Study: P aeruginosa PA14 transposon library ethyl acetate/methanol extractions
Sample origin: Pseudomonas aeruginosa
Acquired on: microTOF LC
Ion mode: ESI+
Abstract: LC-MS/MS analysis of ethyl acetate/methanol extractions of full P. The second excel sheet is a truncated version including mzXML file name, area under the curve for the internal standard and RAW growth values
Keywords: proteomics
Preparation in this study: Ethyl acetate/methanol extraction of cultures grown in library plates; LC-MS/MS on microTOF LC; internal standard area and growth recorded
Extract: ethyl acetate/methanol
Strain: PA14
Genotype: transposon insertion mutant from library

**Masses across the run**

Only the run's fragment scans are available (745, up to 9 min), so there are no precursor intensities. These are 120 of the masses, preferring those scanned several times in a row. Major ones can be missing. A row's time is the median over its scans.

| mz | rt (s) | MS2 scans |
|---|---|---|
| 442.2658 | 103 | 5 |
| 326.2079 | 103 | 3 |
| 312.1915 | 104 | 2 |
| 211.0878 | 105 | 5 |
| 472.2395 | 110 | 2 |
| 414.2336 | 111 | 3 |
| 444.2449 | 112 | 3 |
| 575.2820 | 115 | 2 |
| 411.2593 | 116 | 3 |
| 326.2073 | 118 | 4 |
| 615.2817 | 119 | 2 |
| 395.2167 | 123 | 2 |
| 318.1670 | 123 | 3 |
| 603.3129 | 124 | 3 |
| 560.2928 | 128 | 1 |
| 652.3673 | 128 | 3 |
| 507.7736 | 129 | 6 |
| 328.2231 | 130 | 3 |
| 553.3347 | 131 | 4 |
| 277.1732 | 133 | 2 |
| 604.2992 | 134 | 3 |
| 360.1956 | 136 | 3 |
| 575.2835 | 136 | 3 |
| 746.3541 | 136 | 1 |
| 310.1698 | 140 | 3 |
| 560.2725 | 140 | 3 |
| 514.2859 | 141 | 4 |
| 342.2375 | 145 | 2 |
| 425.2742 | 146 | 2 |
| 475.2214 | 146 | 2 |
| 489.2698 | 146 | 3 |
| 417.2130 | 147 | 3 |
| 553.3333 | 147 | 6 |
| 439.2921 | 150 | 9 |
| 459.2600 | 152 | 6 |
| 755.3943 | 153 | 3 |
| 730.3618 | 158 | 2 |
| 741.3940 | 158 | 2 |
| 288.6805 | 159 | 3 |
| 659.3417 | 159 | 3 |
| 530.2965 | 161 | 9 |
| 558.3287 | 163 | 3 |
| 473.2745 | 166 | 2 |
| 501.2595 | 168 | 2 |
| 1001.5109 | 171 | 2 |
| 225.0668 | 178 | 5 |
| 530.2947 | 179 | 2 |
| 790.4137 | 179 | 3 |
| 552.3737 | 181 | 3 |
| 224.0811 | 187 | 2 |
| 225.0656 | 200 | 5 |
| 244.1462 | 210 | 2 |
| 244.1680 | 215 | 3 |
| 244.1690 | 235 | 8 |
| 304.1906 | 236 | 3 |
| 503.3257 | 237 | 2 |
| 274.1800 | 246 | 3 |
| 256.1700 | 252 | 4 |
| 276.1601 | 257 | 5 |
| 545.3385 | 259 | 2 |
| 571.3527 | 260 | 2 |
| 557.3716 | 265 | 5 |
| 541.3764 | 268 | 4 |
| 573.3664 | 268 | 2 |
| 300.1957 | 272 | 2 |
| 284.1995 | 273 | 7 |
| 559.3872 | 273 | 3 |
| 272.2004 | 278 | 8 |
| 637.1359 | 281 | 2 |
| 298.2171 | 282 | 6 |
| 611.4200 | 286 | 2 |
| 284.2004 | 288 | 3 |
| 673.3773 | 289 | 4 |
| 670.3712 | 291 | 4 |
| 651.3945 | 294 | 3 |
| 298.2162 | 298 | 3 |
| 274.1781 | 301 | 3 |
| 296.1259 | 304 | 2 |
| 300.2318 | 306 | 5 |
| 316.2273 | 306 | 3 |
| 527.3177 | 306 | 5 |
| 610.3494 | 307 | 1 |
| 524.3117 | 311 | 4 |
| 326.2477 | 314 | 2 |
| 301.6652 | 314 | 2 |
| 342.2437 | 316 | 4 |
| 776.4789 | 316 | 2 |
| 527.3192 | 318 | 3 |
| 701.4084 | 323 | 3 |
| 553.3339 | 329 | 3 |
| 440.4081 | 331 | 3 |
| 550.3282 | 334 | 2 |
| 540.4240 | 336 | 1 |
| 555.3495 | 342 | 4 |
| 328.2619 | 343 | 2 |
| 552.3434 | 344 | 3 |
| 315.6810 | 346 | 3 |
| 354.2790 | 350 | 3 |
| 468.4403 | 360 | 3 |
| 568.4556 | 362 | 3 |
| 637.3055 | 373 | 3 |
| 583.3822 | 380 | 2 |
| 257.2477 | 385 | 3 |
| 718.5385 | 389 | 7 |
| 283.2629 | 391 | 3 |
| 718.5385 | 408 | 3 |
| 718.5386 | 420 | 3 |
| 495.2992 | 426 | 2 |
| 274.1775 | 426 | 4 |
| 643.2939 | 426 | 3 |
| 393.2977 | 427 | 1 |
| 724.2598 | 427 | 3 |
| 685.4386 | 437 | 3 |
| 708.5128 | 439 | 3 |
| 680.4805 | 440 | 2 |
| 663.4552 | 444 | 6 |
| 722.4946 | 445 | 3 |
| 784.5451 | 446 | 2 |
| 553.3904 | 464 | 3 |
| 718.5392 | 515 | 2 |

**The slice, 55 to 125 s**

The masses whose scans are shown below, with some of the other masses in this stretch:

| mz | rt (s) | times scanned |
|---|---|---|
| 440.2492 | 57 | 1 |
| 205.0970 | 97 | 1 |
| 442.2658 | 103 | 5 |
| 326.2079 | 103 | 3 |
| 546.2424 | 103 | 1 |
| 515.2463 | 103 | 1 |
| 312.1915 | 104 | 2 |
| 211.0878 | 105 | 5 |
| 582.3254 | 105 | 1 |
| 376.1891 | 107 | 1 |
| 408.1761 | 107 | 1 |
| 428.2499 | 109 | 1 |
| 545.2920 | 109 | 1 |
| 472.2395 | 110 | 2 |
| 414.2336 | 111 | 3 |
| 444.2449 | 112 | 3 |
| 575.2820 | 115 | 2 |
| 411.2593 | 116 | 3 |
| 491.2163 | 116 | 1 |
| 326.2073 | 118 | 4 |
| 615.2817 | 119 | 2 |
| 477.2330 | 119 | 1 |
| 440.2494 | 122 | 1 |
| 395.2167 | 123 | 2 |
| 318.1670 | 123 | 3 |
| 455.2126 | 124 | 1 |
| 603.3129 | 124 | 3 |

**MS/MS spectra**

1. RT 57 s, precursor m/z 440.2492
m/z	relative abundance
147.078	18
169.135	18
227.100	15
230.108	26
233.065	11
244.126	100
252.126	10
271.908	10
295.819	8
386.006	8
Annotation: Likely formula C20H33N5O6 ([M+H]+, ion C20H34N5O6+). This scan alone may not settle the call. (p = 0.80).
Chance of each structure for C20H33N5O6 [M+H]+: CC(C)C(NC(=O)C1CCCN1)C(=O)N1CCCC1C(=O)NC(CCC(N)=O)C(=O)O (in silico), p=0.17 | something else, p=0.83

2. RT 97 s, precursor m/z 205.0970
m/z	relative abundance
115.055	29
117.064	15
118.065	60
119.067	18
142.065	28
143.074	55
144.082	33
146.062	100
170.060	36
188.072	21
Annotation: Fragments: 170.060 C11H8NO+, 146.062 C9H8NO+, 144.082 C10H10N+, 118.065 C8H8N+. [M+H]+ of C11H12N2O2; best candidate, uncertain: Tryptophan, NC(Cc1c[nH]c2ccccc12)C(=O)O. (p = 0.70). Likely class: Indoles and derivatives.
Chance of each structure for C11H12N2O2 [M+H]+: Tryptophan, NC(Cc1c[nH]c2ccccc12)C(=O)O, p=0.70 | something else, p=0.30

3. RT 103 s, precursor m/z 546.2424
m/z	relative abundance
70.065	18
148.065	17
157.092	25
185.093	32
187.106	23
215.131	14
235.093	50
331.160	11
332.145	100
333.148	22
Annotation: Likely formula C22H35N5O11 ([M+H]+, ion C22H36N5O11+). (p = 0.92). Likely class: Polypeptides. This scan alone may not settle the call.
Chance of each structure for C22H35N5O11 [M+H]+: CC(C)C(NC(=O)C(N)CC(=O)O)C(=O)N1CCCC1C(=O)NC(CO)C(=O)NC(CCC(=O)O)C(=O)O (in silico), p=0.19 | something else, p=0.81

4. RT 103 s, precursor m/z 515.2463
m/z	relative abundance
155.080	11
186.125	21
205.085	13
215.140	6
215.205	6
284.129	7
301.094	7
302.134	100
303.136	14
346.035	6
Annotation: Likely formula C21H34N6O9 ([M+H]+, ion C21H35N6O9+). (p = 0.87). Likely class: Carboxylic acids and derivatives. This scan alone may not settle the call.
Chance of each structure for C21H34N6O9 [M+H]+: CC(C)C(NC(=O)C(N)CC(N)=O)C(=O)N1CCCC1C(=O)NCC(=O)NC(CCC(=O)O)C(=O)O (in silico), p=0.17 | something else, p=0.83

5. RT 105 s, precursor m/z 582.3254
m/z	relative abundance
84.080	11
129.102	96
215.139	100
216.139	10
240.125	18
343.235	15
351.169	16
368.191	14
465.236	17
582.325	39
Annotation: Likely formula C26H43N7O8 ([M+H]+, ion C26H44N7O8+). (p = 0.90) Likely class: Polypeptides. This scan alone may not settle the call.

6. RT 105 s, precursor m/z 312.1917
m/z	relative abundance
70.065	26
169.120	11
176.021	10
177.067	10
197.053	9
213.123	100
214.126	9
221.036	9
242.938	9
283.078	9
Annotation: Fragments: 213.123 C10H17N2O3+, 70.065 C4H8N+. Tentatively Val-pro-pro, CC(C)C(N)C(=O)N1CCCC1C(=O)N1CCCC1C(=O)O or a related isomer (C15H25N3O4, [M+H]+). (p = 0.69)

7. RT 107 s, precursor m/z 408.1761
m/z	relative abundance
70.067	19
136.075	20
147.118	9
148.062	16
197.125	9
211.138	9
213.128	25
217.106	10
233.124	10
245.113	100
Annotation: Fragments: 245.113 C10H17N2O5+, 213.128 C15H17O+. Tentative composition C19H26N3O7+. (p = 0.59).
Chance of each structure for C19H25N3O7 [M+H]+: Tyr-Pro-Glu, NC(Cc1ccc(O)cc1)C(=O)N1CCCC1C(=O)NC(CCC(=O)O)C(=O)O, p=0.21 | Tyr-Glu-Pro, NC(Cc1ccc(O)cc1)C(=O)NC(CCC(=O)O)C(=O)N1CCCC1C(=O)O, p=0.04 | something else, p=0.75

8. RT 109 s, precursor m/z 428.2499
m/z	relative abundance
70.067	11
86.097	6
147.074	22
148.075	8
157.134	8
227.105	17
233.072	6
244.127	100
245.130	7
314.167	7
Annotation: Likely formula C19H33N5O6 ([M+H]+, ion C19H34N5O6+). (p = 0.84). Likely class: Polypeptides. This scan alone may not settle the call.
Chance of each structure for C19H33N5O6 [M+H]+: CCC(C)C(NC(=O)C(C)N)C(=O)N1CCCC1C(=O)NC(CCC(N)=O)C(=O)O (in silico), p=0.11 | CC(C)CC(NC(=O)C(C)N)C(=O)N1CCCC1C(=O)NC(CCC(N)=O)C(=O)O (in silico), p=0.07 | something else, p=0.82

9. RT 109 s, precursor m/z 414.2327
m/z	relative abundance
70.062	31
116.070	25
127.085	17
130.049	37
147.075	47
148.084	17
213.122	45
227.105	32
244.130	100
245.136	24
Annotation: Likely formula C18H31N5O6 ([M+H]+, ion C18H32N5O6+). This scan alone may not settle the call. (p = 0.73)

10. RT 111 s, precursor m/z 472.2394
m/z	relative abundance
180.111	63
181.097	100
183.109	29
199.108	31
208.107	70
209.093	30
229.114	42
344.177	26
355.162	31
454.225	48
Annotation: Tentative composition C20H34N5O8+. This scan alone may not settle the call. (p = 0.83)

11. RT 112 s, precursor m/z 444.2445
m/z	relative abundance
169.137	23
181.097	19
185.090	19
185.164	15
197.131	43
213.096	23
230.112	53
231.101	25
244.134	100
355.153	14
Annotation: Likely formula C19H33N5O7 ([M+H]+, ion C19H34N5O7+). This scan alone may not settle the call. (p = 0.91).
Chance of each structure for C19H33N5O7 [M+H]+: CC(C)C(NC(=O)C(N)C(C)O)C(=O)N1CCCC1C(=O)NC(CCC(N)=O)C(=O)O (in silico), p=0.07 | CCC(C)C(NC(=O)C(N)CO)C(=O)N1CCCC1C(=O)NC(CCC(N)=O)C(=O)O (in silico), p=0.05 | something else, p=0.88

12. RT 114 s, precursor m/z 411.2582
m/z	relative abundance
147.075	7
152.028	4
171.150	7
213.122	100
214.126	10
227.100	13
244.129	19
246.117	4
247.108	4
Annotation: Tentatively CC(C)C(N)C(=O)NC(C(=O)N1CCCC1C(=O)N1CCCC1C(=O)O)C(C)C or a related isomer (C20H34N4O5, [M+H]+). (p = 0.57) Likely class: Polypeptides. This scan alone may not settle the call.

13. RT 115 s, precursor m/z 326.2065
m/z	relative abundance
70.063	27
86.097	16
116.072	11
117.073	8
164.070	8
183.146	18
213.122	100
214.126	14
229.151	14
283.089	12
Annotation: Fragment formulas: 213.122 C10H17N2O3+, 164.070 C9H10NO2+, 116.072 C5H10NO2+, 86.097 C5H12N+. Likely formula C16H27N3O4 ([M+H]+, ion C16H28N3O4+). (p = 0.77).
Chance of each structure for C16H27N3O4 [M+H]+: Ile-Pro-Pro, CCC(C)C(N)C(=O)N1CCCC1C(=O)N1CCCC1C(=O)O, p=0.33 | Leu-Pro-Pro, CC(C)CC(N)C(=O)N1CCCC1C(=O)N1CCCC1C(=O)O, p=0.30 | something else, p=0.37

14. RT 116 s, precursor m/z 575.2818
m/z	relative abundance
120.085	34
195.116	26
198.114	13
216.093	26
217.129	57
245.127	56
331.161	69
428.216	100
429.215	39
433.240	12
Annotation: Tentatively NC(=O)CCC(NC(=O)C1CCCN1C(=O)C1CCCN1C(=O)C(N)Cc1ccccc1)C(=O)NC(CO)C(=O)O or a related isomer (C27H38N6O8, [M+H]+). (p = 0.69) Likely class: Polypeptides. This scan alone may not settle the call.

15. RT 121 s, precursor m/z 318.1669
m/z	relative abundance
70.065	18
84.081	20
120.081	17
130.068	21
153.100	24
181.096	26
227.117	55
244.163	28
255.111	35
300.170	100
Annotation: Tentative composition C13H24N3O6+. This spectrum alone may not be enough to confirm it. (p = 0.62).
Chance of each structure for C13H23N3O6 [M+H]+: Leu-Asp-Ala, CC(C)CC(N)C(=O)NC(CC(=O)O)C(=O)NC(C)C(=O)O, p=0.08 | Ile-Asp-Ala, CCC(C)C(N)C(=O)NC(CC(=O)O)C(=O)NC(C)C(=O)O, p=0.05 | something else, p=0.87

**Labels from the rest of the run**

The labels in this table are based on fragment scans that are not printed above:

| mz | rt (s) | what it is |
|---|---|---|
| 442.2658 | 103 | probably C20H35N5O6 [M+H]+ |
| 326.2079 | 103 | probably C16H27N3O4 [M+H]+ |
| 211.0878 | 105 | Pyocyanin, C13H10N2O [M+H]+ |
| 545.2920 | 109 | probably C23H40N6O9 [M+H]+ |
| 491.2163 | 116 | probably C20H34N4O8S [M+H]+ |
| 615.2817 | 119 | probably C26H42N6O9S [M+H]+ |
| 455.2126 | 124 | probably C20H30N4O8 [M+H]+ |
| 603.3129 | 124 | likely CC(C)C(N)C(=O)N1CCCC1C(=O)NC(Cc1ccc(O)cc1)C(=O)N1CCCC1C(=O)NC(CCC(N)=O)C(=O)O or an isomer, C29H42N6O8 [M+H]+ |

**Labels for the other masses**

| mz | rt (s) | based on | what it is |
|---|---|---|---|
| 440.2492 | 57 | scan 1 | probably C20H33N5O6 [M+H]+ |
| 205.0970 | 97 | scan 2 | tentatively Tryptophan, C11H12N2O2 [M+H]+ |
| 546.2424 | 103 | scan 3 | probably C22H35N5O11 [M+H]+ |
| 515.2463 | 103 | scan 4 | probably C21H34N6O9 [M+H]+ |
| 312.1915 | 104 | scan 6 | tentatively Val-pro-pro or an isomer, C15H25N3O4 [M+H]+ |
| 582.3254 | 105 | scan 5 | probably C26H43N7O8 [M+H]+ |
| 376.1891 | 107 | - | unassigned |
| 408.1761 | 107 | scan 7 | tentatively C19H26N3O7+ |
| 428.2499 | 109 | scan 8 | probably C19H33N5O6 [M+H]+ |
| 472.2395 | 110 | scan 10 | tentatively C20H34N5O8+ |
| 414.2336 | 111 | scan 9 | probably C18H31N5O6 [M+H]+ |
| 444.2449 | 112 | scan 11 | probably C19H33N5O7 [M+H]+ |
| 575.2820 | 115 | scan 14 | tentatively NC(=O)CCC(NC(=O)C1CCCN1C(=O)C1CCCN1C(=O)C(N)Cc1ccccc1)C(=O)NC(CO)C(=O)O or an isomer, C27H38N6O8 [M+H]+ |
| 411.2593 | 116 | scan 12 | tentatively CC(C)C(N)C(=O)NC(C(=O)N1CCCC1C(=O)N1CCCC1C(=O)O)C(C)C or an isomer, C20H34N4O5 [M+H]+ |
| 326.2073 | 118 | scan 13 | probably C16H27N3O4 [M+H]+ |
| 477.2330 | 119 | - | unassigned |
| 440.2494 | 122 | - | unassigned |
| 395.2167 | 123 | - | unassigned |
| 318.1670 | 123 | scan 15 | tentatively C13H24N3O6+ |